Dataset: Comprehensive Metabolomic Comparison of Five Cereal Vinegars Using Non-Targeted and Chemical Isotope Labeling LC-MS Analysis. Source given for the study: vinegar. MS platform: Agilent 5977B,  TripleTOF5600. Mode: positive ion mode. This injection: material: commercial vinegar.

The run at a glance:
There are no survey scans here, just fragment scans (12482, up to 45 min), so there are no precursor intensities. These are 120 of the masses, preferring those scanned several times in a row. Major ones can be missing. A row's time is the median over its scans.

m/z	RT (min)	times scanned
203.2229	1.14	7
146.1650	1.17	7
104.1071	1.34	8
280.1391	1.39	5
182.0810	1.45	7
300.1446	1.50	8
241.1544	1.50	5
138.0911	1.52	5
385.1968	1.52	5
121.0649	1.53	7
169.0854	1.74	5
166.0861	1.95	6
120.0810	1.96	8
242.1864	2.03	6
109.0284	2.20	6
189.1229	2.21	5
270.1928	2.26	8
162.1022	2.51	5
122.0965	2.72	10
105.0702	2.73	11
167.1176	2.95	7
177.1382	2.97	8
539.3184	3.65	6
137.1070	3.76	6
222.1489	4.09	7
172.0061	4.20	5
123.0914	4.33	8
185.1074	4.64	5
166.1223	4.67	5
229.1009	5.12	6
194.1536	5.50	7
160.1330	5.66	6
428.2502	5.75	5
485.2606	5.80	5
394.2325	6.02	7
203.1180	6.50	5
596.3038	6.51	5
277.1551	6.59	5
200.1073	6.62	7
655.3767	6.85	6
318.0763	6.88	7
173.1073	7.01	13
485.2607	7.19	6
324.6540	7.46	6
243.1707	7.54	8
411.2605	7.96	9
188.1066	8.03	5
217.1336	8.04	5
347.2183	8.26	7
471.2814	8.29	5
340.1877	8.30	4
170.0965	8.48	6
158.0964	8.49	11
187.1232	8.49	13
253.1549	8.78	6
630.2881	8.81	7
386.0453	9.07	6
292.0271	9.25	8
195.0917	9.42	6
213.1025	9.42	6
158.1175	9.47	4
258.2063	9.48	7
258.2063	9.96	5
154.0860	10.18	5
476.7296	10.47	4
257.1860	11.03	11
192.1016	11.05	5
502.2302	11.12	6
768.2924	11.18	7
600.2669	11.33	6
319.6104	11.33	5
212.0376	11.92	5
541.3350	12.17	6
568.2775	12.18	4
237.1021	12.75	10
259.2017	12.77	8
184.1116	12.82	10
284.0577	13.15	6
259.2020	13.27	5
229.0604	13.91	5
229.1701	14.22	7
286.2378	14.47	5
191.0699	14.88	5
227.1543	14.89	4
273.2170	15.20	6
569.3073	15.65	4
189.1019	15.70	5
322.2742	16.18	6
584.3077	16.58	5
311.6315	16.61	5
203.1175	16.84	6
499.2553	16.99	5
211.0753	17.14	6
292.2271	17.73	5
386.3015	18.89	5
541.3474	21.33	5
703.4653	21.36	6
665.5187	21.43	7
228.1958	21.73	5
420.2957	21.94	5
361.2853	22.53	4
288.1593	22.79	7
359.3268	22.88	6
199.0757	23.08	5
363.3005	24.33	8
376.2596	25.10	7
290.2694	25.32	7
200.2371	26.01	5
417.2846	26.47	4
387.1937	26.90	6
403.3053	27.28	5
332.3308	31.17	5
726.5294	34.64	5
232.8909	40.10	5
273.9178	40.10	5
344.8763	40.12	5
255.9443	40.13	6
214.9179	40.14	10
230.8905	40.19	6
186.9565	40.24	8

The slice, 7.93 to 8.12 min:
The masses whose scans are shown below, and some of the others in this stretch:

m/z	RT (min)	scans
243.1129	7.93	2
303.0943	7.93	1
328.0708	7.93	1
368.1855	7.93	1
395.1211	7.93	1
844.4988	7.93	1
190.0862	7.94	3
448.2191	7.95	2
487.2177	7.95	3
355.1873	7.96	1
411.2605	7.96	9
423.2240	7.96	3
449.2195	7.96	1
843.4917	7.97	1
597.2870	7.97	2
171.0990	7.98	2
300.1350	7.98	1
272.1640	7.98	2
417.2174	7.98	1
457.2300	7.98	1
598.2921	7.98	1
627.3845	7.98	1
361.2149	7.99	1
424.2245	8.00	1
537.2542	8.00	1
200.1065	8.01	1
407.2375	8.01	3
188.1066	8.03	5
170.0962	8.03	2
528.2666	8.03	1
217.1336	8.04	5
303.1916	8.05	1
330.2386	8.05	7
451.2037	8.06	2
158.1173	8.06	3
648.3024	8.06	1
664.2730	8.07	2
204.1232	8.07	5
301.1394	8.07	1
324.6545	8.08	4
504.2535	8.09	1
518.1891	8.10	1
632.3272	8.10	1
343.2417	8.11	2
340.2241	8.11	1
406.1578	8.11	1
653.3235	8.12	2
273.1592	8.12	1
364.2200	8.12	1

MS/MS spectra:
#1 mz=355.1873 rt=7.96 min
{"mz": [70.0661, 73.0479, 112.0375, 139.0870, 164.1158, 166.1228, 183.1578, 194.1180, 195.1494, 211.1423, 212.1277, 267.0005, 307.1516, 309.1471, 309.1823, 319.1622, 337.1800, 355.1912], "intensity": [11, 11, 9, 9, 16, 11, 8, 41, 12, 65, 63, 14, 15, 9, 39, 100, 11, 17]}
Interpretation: Losses from the precursor: CH2O2 to 309.1823. Fragments with one fitting formula: 70.0661 C4H8N+. No formula scored well. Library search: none.

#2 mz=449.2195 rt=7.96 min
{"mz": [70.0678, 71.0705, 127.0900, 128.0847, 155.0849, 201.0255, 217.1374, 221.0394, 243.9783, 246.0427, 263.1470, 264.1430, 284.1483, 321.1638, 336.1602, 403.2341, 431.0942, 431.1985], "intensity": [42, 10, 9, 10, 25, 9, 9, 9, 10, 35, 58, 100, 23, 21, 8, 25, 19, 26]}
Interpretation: Ion formula probably C21H30N5O6+. What was isolated is the M+1 isotope of that ion. Confidence 0.69.

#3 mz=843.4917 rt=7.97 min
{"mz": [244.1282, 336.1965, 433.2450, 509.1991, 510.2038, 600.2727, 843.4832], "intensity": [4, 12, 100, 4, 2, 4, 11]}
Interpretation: C40H68N8NaO10+; most likely C20H34N4O5 as [2M+Na]+. No structure assigned. This ion alone may not settle the call. Confidence 0.88.

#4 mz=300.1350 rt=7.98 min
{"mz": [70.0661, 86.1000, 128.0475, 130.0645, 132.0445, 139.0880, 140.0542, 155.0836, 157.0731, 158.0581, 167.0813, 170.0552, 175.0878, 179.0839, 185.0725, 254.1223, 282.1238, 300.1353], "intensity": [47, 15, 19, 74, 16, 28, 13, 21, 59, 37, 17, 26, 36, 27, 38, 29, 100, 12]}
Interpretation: C16H18N3O3+; most likely C16H17N3O3 as [M+H]+. No structure assigned. Confidence 0.94.
Fragment ions:
  70.0661: C4H8N+
  130.0645: C9H8N+ loss of C7H10N2O3
  132.0445: C8H6NO+ loss of C8H12N2O2
  139.0880: C7H11N2O+ loss of C9H7NO2
  167.0813: C8H11N2O2+ loss of C8H7NO
  175.0878: C10H11N2O+ loss of C6H7NO2
  185.0725: C11H9N2O+ loss of C5H9NO2
  282.1238: C16H16N3O2+ loss of H2O
  300.1353: precursor
Ranked candidates for C16H17N3O3 [M+H]+:
  O=C1C2CC3(O)c4ccccc4NC3N2C(=O)C2CCCN12 (52%)
  something else (48%)

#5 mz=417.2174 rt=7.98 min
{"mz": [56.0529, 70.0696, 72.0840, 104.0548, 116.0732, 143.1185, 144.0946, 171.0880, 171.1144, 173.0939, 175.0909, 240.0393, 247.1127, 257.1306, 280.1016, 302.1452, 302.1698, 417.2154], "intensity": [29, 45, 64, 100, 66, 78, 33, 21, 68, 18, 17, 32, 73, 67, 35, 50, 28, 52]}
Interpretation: Ion formula probably C18H33N4O5S+. Confidence 0.57.
Fragment ions:
  143.1185: C7H15N2O+
  144.0946: C11H12+•
  171.0880: C6H11N4O2+
  171.1144: C8H15N2O2+
  175.0909: C7H15N2OS+
  247.1127: C10H19N2O3S+ loss of C8H14N2O2
  257.1306: C15H17N2O2+
  302.1452: C17H22N2OS+•
  417.2154: precursor

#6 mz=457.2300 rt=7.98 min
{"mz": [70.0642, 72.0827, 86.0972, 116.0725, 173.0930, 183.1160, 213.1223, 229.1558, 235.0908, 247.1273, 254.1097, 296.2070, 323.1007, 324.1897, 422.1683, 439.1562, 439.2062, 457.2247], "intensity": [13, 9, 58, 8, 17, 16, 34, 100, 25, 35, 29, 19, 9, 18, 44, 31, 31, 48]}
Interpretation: The ion is C20H33N4O8+. This ion alone may not settle the call.

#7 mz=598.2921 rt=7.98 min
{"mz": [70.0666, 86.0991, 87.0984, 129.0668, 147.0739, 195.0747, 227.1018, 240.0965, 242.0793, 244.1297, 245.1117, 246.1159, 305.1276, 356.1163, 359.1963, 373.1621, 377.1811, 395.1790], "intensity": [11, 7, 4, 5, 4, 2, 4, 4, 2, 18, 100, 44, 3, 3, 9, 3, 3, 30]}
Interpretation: C26H41N6O10+; most likely C26H40N6O10 as [M+H]+. No structure assigned. What was isolated is the M+1 isotope of that ion. Confidence 0.86.

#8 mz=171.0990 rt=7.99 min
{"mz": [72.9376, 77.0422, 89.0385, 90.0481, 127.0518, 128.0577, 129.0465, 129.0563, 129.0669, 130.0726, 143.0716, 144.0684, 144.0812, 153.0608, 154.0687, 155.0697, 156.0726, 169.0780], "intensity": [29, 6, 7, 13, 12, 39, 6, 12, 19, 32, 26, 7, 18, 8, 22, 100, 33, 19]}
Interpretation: Ion formula probably C12H12N+. What was isolated is the M+1 isotope of that ion.

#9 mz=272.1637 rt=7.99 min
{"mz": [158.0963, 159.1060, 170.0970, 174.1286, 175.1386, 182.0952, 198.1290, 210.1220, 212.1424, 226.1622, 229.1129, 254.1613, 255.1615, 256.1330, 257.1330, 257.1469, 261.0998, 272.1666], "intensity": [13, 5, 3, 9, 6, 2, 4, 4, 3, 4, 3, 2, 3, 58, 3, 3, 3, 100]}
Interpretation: Formula candidates: C17H22NO2+, score 0.79. The first would be C17H21NO2 as [M+H]+. If C17H22NO2+: peaks explained: 256.1330 C16H18NO2+, 198.1290 C14H16N+, 174.1286 C12H16N+, 170.0970 C12H12N+, 158.0963 C11H12N+. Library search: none.

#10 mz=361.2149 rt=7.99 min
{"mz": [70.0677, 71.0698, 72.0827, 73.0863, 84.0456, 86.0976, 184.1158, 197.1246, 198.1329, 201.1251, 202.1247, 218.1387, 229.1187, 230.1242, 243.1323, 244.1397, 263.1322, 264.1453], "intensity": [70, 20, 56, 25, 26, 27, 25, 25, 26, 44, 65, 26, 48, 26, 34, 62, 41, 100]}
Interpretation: Fragments with one fitting formula: 86.0976 C5H12N+, 84.0456 C4H6NO+. No formula scored well. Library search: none.

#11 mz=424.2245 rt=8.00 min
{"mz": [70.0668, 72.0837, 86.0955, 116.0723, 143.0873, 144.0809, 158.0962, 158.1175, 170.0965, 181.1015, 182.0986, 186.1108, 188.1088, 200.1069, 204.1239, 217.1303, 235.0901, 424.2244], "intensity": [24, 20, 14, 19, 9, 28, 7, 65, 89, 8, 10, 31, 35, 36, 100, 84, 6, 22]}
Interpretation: Fragments with one fitting formula: 170.0965 C12H12N+, 158.0962 C11H12N+, 144.0809 C10H10N+. No formula scored well. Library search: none.

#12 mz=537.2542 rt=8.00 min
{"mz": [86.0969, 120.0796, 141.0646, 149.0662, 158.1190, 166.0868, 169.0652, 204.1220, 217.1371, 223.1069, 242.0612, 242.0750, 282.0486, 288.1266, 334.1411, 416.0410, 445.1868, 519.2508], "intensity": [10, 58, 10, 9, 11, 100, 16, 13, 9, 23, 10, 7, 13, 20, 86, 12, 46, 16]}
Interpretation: Fragments with one fitting formula: 158.1190 C8H16NO2+, 86.0969 C5H12N+. No formula scored well. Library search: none.

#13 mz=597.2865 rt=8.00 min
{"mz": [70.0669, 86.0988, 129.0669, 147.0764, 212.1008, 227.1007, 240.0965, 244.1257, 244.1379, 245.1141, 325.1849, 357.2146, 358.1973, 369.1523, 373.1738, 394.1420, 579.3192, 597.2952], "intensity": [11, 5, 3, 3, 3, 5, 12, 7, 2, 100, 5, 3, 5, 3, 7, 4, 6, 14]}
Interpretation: C26H41N6O10+; most likely C26H40N6O10 as [M+H]+. No structure assigned. Confidence 0.96.
Fragment ions:
  244.1257: C5H18N5O6+
  358.1973: C16H28N3O6+
  373.1738: C15H25N4O7+
  597.2952: precursor
Ranked candidates for C26H40N6O10 [M+H]+:
  CCC(C)C(NC(=O)C(CCC(N)=O)NC(=O)C1CCC(=O)N1)C(=O)N1CCCC1C(=O)NC(CCC(=O)O)C(=O)O (in silico) (15%)
  something else (85%)

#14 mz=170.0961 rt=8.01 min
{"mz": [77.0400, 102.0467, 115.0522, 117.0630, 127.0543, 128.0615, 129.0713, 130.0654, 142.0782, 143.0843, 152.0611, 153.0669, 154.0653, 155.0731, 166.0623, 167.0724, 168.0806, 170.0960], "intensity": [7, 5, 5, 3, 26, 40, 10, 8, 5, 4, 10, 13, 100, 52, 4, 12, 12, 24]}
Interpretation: The ion is C12H12N+. Confidence 1.00.
Fragment ions:
  127.0543: C10H7+ loss of C2H5N
  128.0615: C10H8+•
  129.0713: C10H9+ loss of C2H3N
  154.0653: C11H8N+ loss of CH4
  155.0731: C11H9N+•
  170.0960: precursor

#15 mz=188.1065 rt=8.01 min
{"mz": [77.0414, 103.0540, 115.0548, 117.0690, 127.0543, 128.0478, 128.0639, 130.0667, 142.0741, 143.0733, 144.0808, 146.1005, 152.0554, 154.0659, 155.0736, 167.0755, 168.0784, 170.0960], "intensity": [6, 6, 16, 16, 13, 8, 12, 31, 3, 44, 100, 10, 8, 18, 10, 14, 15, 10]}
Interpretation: C12H14NO+; most likely C12H13NO as [M+H]+. No structure assigned. Confidence 0.95.
Fragment ions:
  103.0540: C8H7+ loss of C4H7NO
  115.0548: C9H7+ loss of C3H7NO
  127.0543: C10H7+ loss of C2H7NO
  143.0733: C10H9N+•
  144.0808: C10H10N+ loss of C2H4O
  154.0659: C11H8N+
  155.0736: C11H9N+•
  170.0960: C12H12N+ loss of H2O

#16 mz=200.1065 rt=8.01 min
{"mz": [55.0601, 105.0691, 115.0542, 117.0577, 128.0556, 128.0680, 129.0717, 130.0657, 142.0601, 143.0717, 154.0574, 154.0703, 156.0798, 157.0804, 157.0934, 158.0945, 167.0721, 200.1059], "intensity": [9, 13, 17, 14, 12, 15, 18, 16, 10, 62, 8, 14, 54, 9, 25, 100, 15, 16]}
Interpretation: The ion is C13H14NO+. This ion alone may not settle the call.

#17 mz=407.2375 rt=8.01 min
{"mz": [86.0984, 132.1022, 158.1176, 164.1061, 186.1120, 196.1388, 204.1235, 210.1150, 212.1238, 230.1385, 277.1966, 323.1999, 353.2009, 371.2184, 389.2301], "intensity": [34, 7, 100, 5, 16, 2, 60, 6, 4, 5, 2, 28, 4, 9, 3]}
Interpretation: C18H35N2O8+; most likely C9H17NO4 as [2M+H]+. No structure assigned. This ion alone may not settle the call. Confidence 0.74.
Fragment ions:
  132.1022: C6H14NO2+
  158.1176: C8H16NO2+
  186.1120: C9H16NO3+
  204.1235: C9H18NO4+
  230.1385: C11H20NO4+ loss of C7H15NO4
  371.2184: C18H31N2O6+ loss of 2 H2O

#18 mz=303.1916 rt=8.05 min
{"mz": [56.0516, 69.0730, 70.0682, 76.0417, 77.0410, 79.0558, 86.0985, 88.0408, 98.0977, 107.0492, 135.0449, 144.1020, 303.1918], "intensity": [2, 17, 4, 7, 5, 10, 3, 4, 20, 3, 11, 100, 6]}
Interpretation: Fragments with one fitting formula: 98.0977 C6H12N+. Formula candidates: C14H27N2O5+, score 0.21. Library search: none.

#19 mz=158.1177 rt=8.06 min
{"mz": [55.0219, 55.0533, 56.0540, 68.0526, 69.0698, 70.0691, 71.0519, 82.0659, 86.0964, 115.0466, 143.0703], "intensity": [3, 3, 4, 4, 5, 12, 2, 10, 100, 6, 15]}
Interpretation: The ion is C8H16NO2+. Possibly formed in the source. Confidence 1.00.
Fragment ions:
  69.0698: C5H9+ loss of C3H7NO2
  82.0659: C5H8N+ loss of C3H8O2
  86.0964: C5H12N+ loss of C3H4O2

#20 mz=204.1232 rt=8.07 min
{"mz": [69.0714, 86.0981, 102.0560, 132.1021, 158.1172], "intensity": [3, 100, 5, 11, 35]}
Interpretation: Ion formula probably C9H18NO4+. This ion alone may not settle the call. Much of the strong signal is not assigned to this ion.

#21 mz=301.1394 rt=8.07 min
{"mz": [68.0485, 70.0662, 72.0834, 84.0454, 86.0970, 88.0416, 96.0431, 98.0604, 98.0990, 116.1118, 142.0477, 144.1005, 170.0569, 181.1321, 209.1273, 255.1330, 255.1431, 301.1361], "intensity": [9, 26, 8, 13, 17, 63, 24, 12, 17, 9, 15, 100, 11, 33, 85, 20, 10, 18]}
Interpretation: Ion formula probably C13H21N2O6+.

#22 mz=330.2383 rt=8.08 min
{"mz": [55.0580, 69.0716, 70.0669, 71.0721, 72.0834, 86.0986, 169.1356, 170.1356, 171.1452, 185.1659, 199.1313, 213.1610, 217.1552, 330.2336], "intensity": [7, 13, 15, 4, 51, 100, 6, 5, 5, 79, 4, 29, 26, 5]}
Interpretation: Ion formula probably C16H32N3O4+. This scan alone may not settle the call. Much of the strong signal is not assigned to this ion.

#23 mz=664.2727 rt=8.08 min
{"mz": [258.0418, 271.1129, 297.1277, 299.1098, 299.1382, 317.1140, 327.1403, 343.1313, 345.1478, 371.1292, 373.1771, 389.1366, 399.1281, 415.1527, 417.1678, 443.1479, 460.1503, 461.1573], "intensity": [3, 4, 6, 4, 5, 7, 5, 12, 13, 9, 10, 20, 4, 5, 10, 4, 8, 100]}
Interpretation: Formula candidates: C29H47NO14P+, score 0.10. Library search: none.

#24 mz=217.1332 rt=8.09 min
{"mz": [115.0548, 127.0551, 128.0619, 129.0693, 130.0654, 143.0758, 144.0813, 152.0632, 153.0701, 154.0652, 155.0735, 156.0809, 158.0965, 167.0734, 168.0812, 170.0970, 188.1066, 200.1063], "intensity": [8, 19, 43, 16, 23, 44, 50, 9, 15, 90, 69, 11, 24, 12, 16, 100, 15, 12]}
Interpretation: The ion is C13H17N2O+. Confidence 1.00.
Fragment ions:
  115.0548: C9H7+ loss of C4H10N2O
  127.0551: C10H7+ loss of C3H10N2O
  128.0619: C10H8+•
  129.0693: C10H9+ loss of C3H8N2O
  130.0654: C9H8N+ loss of C4H9NO
  144.0813: C10H10N+ loss of C3H7NO
  153.0701: C12H9+
  154.0652: C11H8N+
  155.0735: C11H9N+•
  156.0809: C11H10N+ loss of C2H7NO
  158.0965: C11H12N+ loss of C2H5NO
  167.0734: C12H9N+•
  168.0812: C12H10N+
  170.0970: C12H12N+ loss of CH5NO
  188.1066: C12H14NO+ loss of CH3N
  200.1063: C13H14NO+ loss of NH3

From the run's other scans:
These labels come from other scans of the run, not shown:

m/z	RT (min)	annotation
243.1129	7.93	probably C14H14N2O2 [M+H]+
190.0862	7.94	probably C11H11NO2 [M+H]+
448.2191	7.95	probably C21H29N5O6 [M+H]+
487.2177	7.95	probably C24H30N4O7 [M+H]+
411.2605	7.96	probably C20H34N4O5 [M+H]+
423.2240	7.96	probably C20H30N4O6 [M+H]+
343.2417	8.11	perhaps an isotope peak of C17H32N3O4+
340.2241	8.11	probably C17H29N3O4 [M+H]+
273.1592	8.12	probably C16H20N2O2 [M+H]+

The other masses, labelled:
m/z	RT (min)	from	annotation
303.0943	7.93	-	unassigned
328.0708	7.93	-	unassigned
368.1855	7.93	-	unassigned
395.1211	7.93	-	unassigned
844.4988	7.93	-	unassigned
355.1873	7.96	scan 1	unassigned
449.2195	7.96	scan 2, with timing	probably [M+K]+ of the molecule that gives 411.2605 (C20H34N4O5)
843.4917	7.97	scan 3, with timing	probably [2M+Na]+ of the molecule that gives 411.2605 (C20H34N4O5)
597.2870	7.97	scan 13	probably C26H40N6O10 [M+H]+
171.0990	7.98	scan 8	perhaps an isotope peak of C12H12N+
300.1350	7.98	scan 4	probably C16H17N3O3 [M+H]+
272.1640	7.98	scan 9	unassigned
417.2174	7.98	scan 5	tentatively C18H33N4O5S+
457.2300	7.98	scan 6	probably C20H33N4O8+
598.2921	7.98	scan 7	perhaps an isotope peak of C26H41N6O10+
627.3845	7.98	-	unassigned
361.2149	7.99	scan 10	unassigned
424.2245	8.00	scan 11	unassigned
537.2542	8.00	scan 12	unassigned
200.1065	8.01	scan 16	probably C13H14NO+
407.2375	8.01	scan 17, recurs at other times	probably C9H17NO4 [2M+H]+ (perhaps background, or a peak's tail)
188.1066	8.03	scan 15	probably C12H13NO [M+H]+
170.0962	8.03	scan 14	C12H12N+
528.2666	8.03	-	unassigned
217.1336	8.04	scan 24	C13H17N2O+
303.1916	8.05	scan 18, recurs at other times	unassigned (perhaps background, or a peak's tail)
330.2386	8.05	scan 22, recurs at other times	tentatively C16H32N3O4+ (the spectrum may be mixed) (perhaps background, or a peak's tail)
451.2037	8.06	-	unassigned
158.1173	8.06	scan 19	C8H16NO2+
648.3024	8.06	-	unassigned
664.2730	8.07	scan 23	unassigned
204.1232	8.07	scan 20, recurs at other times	tentatively C9H18NO4+ (the spectrum may be mixed) (perhaps background, or a peak's tail)
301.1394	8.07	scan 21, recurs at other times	tentatively C13H21N2O6+ (perhaps background, or a peak's tail)
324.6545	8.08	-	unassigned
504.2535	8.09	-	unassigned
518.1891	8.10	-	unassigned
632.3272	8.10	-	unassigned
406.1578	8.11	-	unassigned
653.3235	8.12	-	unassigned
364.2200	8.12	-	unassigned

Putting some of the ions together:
- At 7.96 min, 3 masses probably come from one molecule, C20H34N4O5: 411.2605 [M+H]+, 449.2195 [M+K]+ and 843.4917 [2M+Na]+.